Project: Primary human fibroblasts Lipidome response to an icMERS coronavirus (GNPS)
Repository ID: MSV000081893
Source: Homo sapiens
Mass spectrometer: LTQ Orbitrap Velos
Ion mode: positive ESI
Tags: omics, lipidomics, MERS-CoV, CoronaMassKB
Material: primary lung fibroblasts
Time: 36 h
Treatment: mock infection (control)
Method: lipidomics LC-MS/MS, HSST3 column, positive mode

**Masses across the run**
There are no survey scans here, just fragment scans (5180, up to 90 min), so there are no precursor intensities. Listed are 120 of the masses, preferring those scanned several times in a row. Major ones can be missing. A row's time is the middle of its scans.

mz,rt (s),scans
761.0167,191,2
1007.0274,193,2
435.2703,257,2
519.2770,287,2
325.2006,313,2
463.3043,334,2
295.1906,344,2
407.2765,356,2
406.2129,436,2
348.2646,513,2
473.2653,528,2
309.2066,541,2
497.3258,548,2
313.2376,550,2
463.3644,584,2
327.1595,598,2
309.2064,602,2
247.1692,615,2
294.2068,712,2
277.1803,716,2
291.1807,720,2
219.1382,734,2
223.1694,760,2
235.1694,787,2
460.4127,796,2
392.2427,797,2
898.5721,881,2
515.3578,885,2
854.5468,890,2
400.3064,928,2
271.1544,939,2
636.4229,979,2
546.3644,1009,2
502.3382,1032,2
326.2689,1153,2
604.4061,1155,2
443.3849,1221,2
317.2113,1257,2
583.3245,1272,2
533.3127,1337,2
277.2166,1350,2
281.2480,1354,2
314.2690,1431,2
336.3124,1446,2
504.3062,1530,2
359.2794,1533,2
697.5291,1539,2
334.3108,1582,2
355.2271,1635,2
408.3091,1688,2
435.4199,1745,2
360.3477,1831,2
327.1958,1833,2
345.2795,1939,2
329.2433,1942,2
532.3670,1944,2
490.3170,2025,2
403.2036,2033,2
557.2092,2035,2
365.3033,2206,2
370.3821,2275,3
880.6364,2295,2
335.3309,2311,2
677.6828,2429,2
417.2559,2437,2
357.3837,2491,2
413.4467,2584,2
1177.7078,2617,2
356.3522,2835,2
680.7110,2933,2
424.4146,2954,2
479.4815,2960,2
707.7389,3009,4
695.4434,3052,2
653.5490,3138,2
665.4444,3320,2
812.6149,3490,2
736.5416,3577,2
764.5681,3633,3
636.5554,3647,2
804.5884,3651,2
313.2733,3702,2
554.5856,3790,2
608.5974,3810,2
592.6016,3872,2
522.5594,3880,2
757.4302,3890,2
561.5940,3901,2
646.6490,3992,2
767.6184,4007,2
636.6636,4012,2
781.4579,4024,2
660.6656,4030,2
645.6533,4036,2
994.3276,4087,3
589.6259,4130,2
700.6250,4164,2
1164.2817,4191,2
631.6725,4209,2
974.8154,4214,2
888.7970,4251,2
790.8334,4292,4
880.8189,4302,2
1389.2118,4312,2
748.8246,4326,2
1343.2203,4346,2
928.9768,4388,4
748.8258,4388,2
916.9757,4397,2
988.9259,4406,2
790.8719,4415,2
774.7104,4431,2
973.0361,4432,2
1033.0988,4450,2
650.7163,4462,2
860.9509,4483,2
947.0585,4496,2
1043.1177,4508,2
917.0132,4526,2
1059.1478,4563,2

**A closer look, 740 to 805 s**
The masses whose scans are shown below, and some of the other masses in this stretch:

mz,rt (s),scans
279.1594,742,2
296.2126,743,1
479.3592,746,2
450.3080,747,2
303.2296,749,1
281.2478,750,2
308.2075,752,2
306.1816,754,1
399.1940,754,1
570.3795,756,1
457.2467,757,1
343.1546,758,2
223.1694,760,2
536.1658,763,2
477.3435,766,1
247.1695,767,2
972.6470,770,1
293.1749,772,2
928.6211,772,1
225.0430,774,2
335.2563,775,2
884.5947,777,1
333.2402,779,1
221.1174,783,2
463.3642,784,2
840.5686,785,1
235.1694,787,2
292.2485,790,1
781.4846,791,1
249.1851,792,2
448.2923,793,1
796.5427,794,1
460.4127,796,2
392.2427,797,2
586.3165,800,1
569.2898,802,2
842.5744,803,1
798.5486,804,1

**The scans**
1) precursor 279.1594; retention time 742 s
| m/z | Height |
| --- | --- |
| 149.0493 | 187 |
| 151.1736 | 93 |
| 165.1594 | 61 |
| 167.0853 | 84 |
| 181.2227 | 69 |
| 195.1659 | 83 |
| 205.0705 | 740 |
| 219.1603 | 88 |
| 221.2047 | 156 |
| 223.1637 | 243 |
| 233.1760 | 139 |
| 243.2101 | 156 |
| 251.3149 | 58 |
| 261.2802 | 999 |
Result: The ion is C16H23O4+. This scan alone may not settle the call. Some main peaks are unassigned, so the spectrum may be mixed.

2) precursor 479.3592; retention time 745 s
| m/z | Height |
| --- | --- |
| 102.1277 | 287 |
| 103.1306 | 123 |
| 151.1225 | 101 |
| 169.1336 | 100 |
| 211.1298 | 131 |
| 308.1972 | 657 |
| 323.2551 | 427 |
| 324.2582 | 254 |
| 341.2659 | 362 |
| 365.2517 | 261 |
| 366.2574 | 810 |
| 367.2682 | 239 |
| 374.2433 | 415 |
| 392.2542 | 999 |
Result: Small ions: 151.1225 C9H15N2+, 102.1277 C6H16N+. No confident formula. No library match.

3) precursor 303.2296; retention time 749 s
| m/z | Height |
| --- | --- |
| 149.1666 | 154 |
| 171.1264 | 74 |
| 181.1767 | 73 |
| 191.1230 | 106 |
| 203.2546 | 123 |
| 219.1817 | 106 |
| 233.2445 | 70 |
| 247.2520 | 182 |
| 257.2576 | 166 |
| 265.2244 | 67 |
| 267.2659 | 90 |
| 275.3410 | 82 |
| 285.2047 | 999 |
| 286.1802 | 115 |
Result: The ion is C18H32NaO2+. Another ion of the same compound would help confirm this.

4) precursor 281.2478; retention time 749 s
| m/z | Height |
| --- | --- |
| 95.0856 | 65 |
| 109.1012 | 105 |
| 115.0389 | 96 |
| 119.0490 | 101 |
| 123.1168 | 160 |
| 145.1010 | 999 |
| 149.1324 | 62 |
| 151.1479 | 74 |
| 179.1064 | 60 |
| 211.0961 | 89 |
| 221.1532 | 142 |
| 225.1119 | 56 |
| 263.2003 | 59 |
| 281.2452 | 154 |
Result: Ion C18H33O2+, likely [M+H]+ of C18H32O2; structure open. Estimated probability 0.74.
Fragment ions: 281.2452 C18H33O2+ precursor; 151.1479 C11H19+ (loss of C7H14O2); 149.1324 C11H17+ (loss of C7H16O2); 145.1010 C11H13+; 123.1168 C9H15+ (loss of C9H18O2); 109.1012 C8H13+ (loss of C10H20O2); 95.0856 C7H11+ (loss of C11H22O2)

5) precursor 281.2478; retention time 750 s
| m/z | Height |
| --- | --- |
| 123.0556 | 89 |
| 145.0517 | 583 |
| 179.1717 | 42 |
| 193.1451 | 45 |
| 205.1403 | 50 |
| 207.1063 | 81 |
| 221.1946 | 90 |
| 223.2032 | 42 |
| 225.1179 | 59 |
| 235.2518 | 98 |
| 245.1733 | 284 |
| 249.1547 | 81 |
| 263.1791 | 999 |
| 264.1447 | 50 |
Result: The ion is C18H33O2+. This scan alone may not settle the call. Some main peaks are unassigned, so the spectrum may be mixed.

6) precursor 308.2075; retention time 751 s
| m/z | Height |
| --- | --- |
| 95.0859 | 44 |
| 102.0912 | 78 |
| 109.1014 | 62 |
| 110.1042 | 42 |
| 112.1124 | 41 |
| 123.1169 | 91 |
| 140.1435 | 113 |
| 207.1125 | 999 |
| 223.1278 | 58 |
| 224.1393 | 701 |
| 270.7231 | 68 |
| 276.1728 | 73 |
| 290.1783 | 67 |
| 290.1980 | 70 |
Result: Small ions: 140.1435 C9H18N+, 123.1169 C9H15+. No confident formula. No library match.

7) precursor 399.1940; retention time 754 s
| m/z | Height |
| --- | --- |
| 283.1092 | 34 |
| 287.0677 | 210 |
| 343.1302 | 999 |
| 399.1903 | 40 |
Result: Precursor loses C4H8 to 343.1302. Ranked ion formulas (unconfirmed): C20H32O6P+ 0.14. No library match.

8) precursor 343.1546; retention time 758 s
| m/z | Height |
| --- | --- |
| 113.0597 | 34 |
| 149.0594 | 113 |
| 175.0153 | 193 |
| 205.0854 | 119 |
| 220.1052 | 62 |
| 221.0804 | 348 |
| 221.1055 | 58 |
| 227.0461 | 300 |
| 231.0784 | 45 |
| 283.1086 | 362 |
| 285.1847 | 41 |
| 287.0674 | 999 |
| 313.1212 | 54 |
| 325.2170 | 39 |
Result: Reads as calcium adduct ion (CaC14H27N2O5+). Estimated probability 0.51.

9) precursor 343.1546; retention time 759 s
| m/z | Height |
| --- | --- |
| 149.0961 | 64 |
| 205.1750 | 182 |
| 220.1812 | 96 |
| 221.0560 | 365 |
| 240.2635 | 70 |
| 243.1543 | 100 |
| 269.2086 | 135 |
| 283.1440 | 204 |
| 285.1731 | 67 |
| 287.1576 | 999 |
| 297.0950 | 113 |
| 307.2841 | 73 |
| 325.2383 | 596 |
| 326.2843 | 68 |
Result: Tentative composition C20H23O5+. Some main peaks are unassigned, so the spectrum may be mixed.

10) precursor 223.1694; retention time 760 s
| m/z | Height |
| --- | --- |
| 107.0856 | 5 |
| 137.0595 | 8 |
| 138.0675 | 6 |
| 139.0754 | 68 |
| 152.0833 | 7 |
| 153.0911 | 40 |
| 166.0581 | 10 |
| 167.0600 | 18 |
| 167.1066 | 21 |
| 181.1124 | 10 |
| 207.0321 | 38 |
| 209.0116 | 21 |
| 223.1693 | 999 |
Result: Likely siloxane background ion. Estimated probability 0.95.

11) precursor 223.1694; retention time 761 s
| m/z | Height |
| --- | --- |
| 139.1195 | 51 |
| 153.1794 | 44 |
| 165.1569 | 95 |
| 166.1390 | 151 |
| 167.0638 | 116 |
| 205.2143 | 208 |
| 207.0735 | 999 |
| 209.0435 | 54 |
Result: Likely siloxane background ion. This scan alone may not settle the call. Estimated probability 0.93.

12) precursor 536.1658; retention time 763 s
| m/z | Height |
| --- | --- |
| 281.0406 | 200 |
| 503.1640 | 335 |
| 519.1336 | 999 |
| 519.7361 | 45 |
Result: Likely siloxane background ion. This scan alone may not settle the call. Estimated probability 0.93.

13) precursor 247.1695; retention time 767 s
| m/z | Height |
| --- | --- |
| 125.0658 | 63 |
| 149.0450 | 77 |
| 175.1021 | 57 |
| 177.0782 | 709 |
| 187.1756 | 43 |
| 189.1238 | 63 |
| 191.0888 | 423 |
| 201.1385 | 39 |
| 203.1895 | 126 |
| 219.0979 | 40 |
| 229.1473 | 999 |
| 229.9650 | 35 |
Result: The ion is C16H23O2+. This scan alone may not settle the call. Some main peaks are unassigned, so the spectrum may be mixed.

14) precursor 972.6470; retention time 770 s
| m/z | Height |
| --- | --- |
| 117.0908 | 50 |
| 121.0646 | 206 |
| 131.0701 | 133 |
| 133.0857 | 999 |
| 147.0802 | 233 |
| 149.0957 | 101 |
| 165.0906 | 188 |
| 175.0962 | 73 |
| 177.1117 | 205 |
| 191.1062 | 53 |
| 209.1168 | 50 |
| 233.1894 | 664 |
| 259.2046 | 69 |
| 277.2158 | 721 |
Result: Ion C48H94NO18+, likely [M+NH4]+ of C48H90O18; structure open. Estimated probability 0.71.
Possible structures for C48H90O18 [M+NH4]+ (probability): CC(C)(C)CC(C)(C)c1ccc(OCCOCCOCCOCCOCCOCCOCCOCCOCCOCCOCCOCCOCCOCCOCCOCCOCCO)cc1 (0.20); CCCCCCCCc1ccc(OCCOCCOCCOCCOCCOCCOCCOCCOCCOCCOCCOCCOCCOCCOCCOCCOCCO)cc1 (0.18); other (0.62)
Fragment ions: 277.2158 C18H29O2+; 259.2046 C18H27O+; 233.1894 C16H25O+; 209.1168 C12H17O3+; 191.1062 C12H15O2+; 177.1117 C8H17O4+; 175.0962 C8H15O4+; 165.0906 C10H13O2+; 149.0957 C10H13O+; 147.0802 C10H11O+; 133.0857 C6H13O3+; 131.0701 C6H11O3+; 121.0646 C8H9O+; 117.0908 C6H13O2+

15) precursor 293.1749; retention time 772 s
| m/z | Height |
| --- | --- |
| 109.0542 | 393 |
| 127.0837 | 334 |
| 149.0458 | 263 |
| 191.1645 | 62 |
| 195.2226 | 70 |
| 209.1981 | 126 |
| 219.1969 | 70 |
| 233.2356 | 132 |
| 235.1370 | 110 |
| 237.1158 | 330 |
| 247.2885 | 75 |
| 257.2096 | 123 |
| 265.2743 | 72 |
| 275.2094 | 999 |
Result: The ion is C17H25O4+. This scan alone may not settle the call. Some main peaks are unassigned, so the spectrum may be mixed.

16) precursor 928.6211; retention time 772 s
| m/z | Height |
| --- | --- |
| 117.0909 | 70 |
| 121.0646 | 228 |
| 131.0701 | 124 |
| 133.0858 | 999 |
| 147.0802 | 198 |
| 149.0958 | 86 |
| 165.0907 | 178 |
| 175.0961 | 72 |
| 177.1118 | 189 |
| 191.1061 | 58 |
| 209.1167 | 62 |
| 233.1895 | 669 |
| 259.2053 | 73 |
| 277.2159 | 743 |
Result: Ion C46H90NO17+, likely [M+NH4]+ of C46H86O17; structure open. Estimated probability 0.76.
Possible structures for C46H86O17 [M+NH4]+ (probability): CC(C)(C)CC(C)(C)c1ccc(OCCOCCOCCOCCOCCOCCOCCOCCOCCOCCOCCOCCOCCOCCOCCOCCO)cc1 (0.27); CCCCCCCCc1ccc(OCCOCCOCCOCCOCCOCCOCCOCCOCCOCCOCCOCCOCCOCCOCCOCCO)cc1 (0.13); other (0.60)
Fragment ions: 277.2159 C18H29O2+; 259.2053 C18H27O+; 233.1895 C16H25O+; 209.1167 C12H17O3+; 191.1061 C12H15O2+; 177.1118 C8H17O4+; 175.0961 C8H15O4+; 165.0907 C10H13O2+; 149.0958 C10H13O+; 147.0802 C10H11O+; 133.0858 C6H13O3+; 131.0701 C6H11O3+; 121.0646 C8H9O+; 117.0909 C6H13O2+

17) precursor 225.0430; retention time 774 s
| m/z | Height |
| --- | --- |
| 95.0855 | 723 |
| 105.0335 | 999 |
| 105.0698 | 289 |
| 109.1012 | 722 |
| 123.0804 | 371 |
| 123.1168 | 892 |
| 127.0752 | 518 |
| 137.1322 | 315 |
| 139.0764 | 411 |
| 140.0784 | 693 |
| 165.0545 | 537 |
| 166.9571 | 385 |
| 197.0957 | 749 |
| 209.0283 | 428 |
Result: Small ions: 105.0698 C8H9+. No confident formula. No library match.

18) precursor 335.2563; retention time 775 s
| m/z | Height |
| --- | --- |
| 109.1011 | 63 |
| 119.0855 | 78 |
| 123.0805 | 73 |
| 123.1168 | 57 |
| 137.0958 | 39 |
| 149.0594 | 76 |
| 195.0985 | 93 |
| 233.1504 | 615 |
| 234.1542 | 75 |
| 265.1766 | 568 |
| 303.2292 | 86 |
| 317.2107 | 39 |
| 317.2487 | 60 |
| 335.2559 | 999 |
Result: Precursor loses CH4O to 303.2292. Small ions: 123.1168 C9H15+, 119.0855 C9H11+, 109.1011 C8H13+. No confident formula. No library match.

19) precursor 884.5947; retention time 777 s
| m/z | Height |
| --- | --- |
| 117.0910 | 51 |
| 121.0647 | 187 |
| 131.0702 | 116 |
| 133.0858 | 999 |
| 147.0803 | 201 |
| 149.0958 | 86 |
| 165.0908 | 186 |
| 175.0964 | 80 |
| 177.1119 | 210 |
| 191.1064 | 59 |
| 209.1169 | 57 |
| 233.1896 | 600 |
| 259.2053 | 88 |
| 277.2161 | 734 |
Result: Ion C44H86NO16+, likely [M+NH4]+ of C44H82O16; structure open. Estimated probability 0.72.
Possible structures for C44H82O16 [M+NH4]+ (probability): CC(C)(C)CC(C)(C)c1ccc(OCCOCCOCCOCCOCCOCCOCCOCCOCCOCCOCCOCCOCCOCCOCCO)cc1 (0.24); CCCCCCCCc1ccc(OCCOCCOCCOCCOCCOCCOCCOCCOCCOCCOCCOCCOCCOCCOCCO)cc1 (0.12); other (0.64)
Fragment ions: 277.2161 C18H29O2+; 259.2053 C18H27O+; 233.1896 C16H25O+; 209.1169 C12H17O3+; 191.1064 C12H15O2+; 177.1119 C8H17O4+; 175.0964 C8H15O4+; 165.0908 C10H13O2+; 149.0958 C10H13O+; 147.0803 C10H11O+; 133.0858 C6H13O3+; 131.0702 C6H11O3+; 121.0647 C8H9O+; 117.0910 C6H13O2+

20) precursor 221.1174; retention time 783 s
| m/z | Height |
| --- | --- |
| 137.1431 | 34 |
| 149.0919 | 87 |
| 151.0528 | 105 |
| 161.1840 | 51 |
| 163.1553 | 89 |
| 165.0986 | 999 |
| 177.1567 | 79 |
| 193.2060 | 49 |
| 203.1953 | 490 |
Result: The ion is C13H17O3+. This scan alone may not settle the call. Some main peaks are unassigned, so the spectrum may be mixed.

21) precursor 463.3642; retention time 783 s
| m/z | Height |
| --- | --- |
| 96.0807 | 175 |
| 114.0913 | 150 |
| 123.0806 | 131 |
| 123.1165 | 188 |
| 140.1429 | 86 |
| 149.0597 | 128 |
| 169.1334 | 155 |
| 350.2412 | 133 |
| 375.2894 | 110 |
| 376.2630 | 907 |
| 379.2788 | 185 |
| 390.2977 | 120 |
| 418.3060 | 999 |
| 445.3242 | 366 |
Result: Precursor loses C2H7N to 418.3060. Small ions: 140.1429 C9H18N+, 123.1165 C9H15+, 96.0807 C6H10N+. No confident formula. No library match.

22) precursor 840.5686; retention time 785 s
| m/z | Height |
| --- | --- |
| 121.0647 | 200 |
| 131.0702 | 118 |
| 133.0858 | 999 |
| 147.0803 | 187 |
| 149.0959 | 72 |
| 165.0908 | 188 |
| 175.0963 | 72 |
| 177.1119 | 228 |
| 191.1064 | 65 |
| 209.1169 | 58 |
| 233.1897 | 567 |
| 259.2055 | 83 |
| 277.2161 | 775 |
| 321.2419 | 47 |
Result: [M+NH4]+ of C42H78O15; a weak lead is Triton X-100.14, CC(C)(C)CC(C)(C)c1ccc(OCCOCCOCCOCCOCCOCCOCCOCCOCCOCCOCCOCCOCCOCCO)cc1 or something close to it. Estimated probability 0.51.
Possible structures for C42H78O15 [M+NH4]+ (probability): Triton X-100.14, CC(C)(C)CC(C)(C)c1ccc(OCCOCCOCCOCCOCCOCCOCCOCCOCCOCCOCCOCCOCCOCCO)cc1 (0.27); CCCCCCCCc1ccc(OCCOCCOCCOCCOCCOCCOCCOCCOCCOCCOCCOCCOCCOCCO)cc1 (0.15); other (0.58)
Fragment ions: 321.2419 C20H33O3+; 277.2161 C18H29O2+; 259.2055 C18H27O+; 233.1897 C16H25O+; 209.1169 C12H17O3+; 191.1064 C12H15O2+; 177.1119 C8H17O4+; 175.0963 C8H15O4+; 165.0908 C10H13O2+; 149.0959 C10H13O+; 147.0803 C10H11O+; 133.0858 C6H13O3+; 131.0702 C6H11O3+; 121.0647 C8H9O+

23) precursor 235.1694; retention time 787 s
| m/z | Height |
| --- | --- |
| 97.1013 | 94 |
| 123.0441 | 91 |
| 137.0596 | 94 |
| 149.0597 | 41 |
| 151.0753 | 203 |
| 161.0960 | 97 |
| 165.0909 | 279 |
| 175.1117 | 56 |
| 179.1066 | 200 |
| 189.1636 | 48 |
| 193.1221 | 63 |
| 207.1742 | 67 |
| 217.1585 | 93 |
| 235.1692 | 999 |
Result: Ion C15H23O2+, likely [M+H]+ of C15H22O2; structure open. Estimated probability 0.94.
Fragment ions: 235.1692 C15H23O2+ precursor; 217.1585 C15H21O+ (loss of H2O); 207.1742 C14H23O+ (loss of CO); 193.1221 C12H17O2+ (loss of C3H6); 189.1636 C14H21+ (loss of CH2O2); 179.1066 C11H15O2+ (loss of C4H8); 175.1117 C12H15O+ (loss of C3H8O); 165.0909 C10H13O2+ (loss of C5H10); 161.0960 C11H13O+ (loss of C4H10O); 151.0753 C9H11O2+ (loss of C6H12); 149.0597 C9H9O2+ (loss of C6H14); 137.0596 C8H9O2+ (loss of C7H14); 123.0441 C7H7O2+ (loss of C8H16); 97.1013 C7H13+ (loss of C8H10O2)

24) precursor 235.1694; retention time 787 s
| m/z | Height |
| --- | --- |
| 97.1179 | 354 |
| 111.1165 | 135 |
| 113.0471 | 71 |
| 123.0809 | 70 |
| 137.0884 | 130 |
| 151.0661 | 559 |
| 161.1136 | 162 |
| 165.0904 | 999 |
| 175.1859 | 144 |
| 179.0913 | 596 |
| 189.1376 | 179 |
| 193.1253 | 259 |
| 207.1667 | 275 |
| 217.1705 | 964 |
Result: Tentative composition C15H23O2+. Some main peaks are unassigned, so the spectrum may be mixed.

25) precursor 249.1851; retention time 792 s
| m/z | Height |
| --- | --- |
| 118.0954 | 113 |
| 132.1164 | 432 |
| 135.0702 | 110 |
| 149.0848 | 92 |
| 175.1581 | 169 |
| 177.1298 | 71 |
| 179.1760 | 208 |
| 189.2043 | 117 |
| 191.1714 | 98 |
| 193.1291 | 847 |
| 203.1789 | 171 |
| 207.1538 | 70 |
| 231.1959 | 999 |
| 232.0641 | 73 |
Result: The ion is C16H25O2+. This scan alone may not settle the call. Some main peaks are unassigned, so the spectrum may be mixed.

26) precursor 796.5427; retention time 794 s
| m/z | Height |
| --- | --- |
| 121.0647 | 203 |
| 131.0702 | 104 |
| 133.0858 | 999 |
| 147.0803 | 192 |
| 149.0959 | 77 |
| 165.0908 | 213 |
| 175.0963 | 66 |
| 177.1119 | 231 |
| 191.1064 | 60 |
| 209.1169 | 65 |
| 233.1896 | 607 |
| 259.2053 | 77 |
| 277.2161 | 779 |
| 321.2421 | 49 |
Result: [M+NH4]+ of C40H74O14; a weak lead is Triton X-100.13, CC(C)(C)CC(C)(C)c1ccc(OCCOCCOCCOCCOCCOCCOCCOCCOCCOCCOCCOCCOCCO)cc1 or something close to it. Estimated probability 0.51.
Possible structures for C40H74O14 [M+NH4]+ (probability): Triton X-100.13, CC(C)(C)CC(C)(C)c1ccc(OCCOCCOCCOCCOCCOCCOCCOCCOCCOCCOCCOCCOCCO)cc1 (0.28); CCCCCCCCc1ccc(OCCOCCOCCOCCOCCOCCOCCOCCOCCOCCOCCOCCOCCO)cc1 (0.13); other (0.59)
Fragment ions: 321.2421 C20H33O3+; 277.2161 C18H29O2+; 259.2053 C18H27O+; 233.1896 C16H25O+; 209.1169 C12H17O3+; 191.1064 C12H15O2+; 177.1119 C8H17O4+; 175.0963 C8H15O4+; 165.0908 C10H13O2+; 149.0959 C10H13O+; 147.0803 C10H11O+; 133.0858 C6H13O3+; 131.0702 C6H11O3+; 121.0647 C8H9O+

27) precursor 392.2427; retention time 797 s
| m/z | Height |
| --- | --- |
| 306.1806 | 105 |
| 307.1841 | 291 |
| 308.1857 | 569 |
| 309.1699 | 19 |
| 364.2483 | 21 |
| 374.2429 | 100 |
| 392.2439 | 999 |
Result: Tentative composition C22H34NO5+. This scan alone may not settle the call. Estimated probability 0.75.
Fragment ions: 392.2439 C22H34NO5+ precursor; 308.1857 C17H26NO4+ (loss of C5H8O); 306.1806 C18H26O4+•

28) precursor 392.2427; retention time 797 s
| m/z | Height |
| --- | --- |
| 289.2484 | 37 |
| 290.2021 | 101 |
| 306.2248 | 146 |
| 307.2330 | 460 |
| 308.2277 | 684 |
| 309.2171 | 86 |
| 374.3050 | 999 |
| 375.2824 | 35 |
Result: Tentative composition C22H34NO5+. This scan alone may not settle the call. Some main peaks are unassigned, so the spectrum may be mixed.

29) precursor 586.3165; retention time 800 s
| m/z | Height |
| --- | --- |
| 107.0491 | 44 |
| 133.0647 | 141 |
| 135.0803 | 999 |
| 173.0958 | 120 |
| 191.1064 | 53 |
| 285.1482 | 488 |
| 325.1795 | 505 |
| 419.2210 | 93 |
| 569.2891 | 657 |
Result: [M+NH4]+ of C36H40O6; a weak lead is CC(C)(c1ccc(O)cc1)c1ccc(OCC(O)COc2ccc(C(C)(C)c3ccc(OCC4CO4)cc3)cc2)cc1 or something close to it. Estimated probability 0.50. Class: Benzene and substituted derivatives.
Possible structures for C36H40O6 [M+NH4]+ (probability): CC(C)(c1ccc(O)cc1)c1ccc(OCC(O)COc2ccc(C(C)(C)c3ccc(OCC4CO4)cc3)cc2)cc1 (0.22); CC1(C)c2ccc(cc2)OCC(O)COc2ccc(cc2)C(C)(C)c2ccc(cc2)OCC(O)COc2ccc1cc2 (0.22); other (0.56)
Fragment ions: 569.2891 C36H41O6+ (loss of NH3); 419.2210 C27H31O4+ (loss of C9H13NO2); 325.1795 C21H25O3+; 285.1482 C18H21O3+; 191.1064 C12H15O2+; 173.0958 C12H13O+; 135.0803 C9H11O+; 133.0647 C9H9O+; 107.0491 C7H7O+

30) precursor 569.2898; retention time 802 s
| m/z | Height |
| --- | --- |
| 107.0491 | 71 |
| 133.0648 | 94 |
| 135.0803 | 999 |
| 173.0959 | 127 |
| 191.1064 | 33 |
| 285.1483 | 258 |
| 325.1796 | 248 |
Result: Elutes with scan 29, and together they fit one molecule, C36H40O6, as [M+NH4]+ there and [M+H]+ here. [M+H]+ of C36H40O6; a weak lead is CC(C)(c1ccc(O)cc1)c1ccc(OCC(O)COc2ccc(C(C)(C)c3ccc(OCC4CO4)cc3)cc2)cc1 or something close to it. Estimated probability 0.51.
Fragment ions: 325.1796 C21H25O3+; 285.1483 C18H21O3+; 173.0959 C12H13O+; 135.0803 C9H11O+; 133.0648 C9H9O+; 107.0491 C7H7O+

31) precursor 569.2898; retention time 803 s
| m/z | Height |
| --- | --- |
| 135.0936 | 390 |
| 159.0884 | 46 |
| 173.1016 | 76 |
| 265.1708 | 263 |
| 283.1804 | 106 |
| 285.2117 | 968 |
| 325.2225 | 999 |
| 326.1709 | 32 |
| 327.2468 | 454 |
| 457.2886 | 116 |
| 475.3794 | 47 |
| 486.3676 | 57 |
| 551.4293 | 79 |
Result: Elutes with scan 29, and together they fit one molecule, C36H40O6, as [M+NH4]+ there and [M+H]+ here. The ion is then C36H41O6+.

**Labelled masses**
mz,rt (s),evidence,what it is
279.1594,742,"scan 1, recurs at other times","probably C16H23O4+ (the spectrum may be mixed) (perhaps background, or a peak's tail)"
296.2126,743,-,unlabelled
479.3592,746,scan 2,unlabelled
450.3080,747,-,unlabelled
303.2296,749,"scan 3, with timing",probably [M+Na]+ of the molecule that gives 281.2478 (C18H32O2)
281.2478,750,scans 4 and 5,probably C18H32O2 [M+H]+
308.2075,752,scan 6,unlabelled
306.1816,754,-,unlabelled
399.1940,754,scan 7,unlabelled
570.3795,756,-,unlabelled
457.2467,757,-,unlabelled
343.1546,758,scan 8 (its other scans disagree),probably a calcium adduct ion
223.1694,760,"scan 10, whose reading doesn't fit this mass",unlabelled
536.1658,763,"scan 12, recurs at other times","probably a siloxane background ion (perhaps background, or a peak's tail)"
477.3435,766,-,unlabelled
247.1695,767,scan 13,probably C16H23O2+ (the spectrum may be mixed)
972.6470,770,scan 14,probably C48H90O18 [M+NH4]+
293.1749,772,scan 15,probably C17H25O4+ (the spectrum may be mixed)
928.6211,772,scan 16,probably C46H86O17 [M+NH4]+
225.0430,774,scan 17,unlabelled
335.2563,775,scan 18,unlabelled
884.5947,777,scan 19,probably C44H82O16 [M+NH4]+
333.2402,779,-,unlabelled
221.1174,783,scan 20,probably C13H17O3+ (the spectrum may be mixed)
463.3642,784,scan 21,unlabelled
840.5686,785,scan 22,"tentatively Triton X-100.14 or an isomer, C42H78O15 [M+NH4]+, usually a lab contaminant"
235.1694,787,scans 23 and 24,probably C15H22O2 [M+H]+
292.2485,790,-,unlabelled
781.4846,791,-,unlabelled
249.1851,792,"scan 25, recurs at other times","probably C16H25O2+ (the spectrum may be mixed) (perhaps background, or a peak's tail)"
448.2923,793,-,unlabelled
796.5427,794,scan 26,"tentatively Triton X-100.13 or an isomer, C40H74O14 [M+NH4]+, usually a lab contaminant"
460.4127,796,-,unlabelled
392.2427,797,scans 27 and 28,tentatively C22H34NO5+
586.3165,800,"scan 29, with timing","probably [M+NH4]+ of the molecule that gives 569.2898 (C36H40O6), usually a lab contaminant"
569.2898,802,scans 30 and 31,"tentatively CC(C)(c1ccc(O)cc1)c1ccc(OCC(O)COc2ccc(C(C)(C)c3ccc(OCC4CO4)cc3)cc2)cc1 or an isomer, C36H40O6 [M+H]+, usually a lab contaminant"
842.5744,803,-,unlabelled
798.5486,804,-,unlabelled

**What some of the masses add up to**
- At 750 s, 2 masses probably come from one molecule, C18H32O2: 281.2478 [M+H]+ and 303.2296 [M+Na]+.
- At 802 s, 2 masses probably come from one molecule, tentatively CC(C)(c1ccc(O)cc1)c1ccc(OCC(O)COc2ccc(C(C)(C)c3ccc(OCC4CO4)cc3)cc2)cc1 or an isomer (C36H40O6), usually a lab contaminant: 569.2898 [M+H]+ and 586.3165 [M+NH4]+.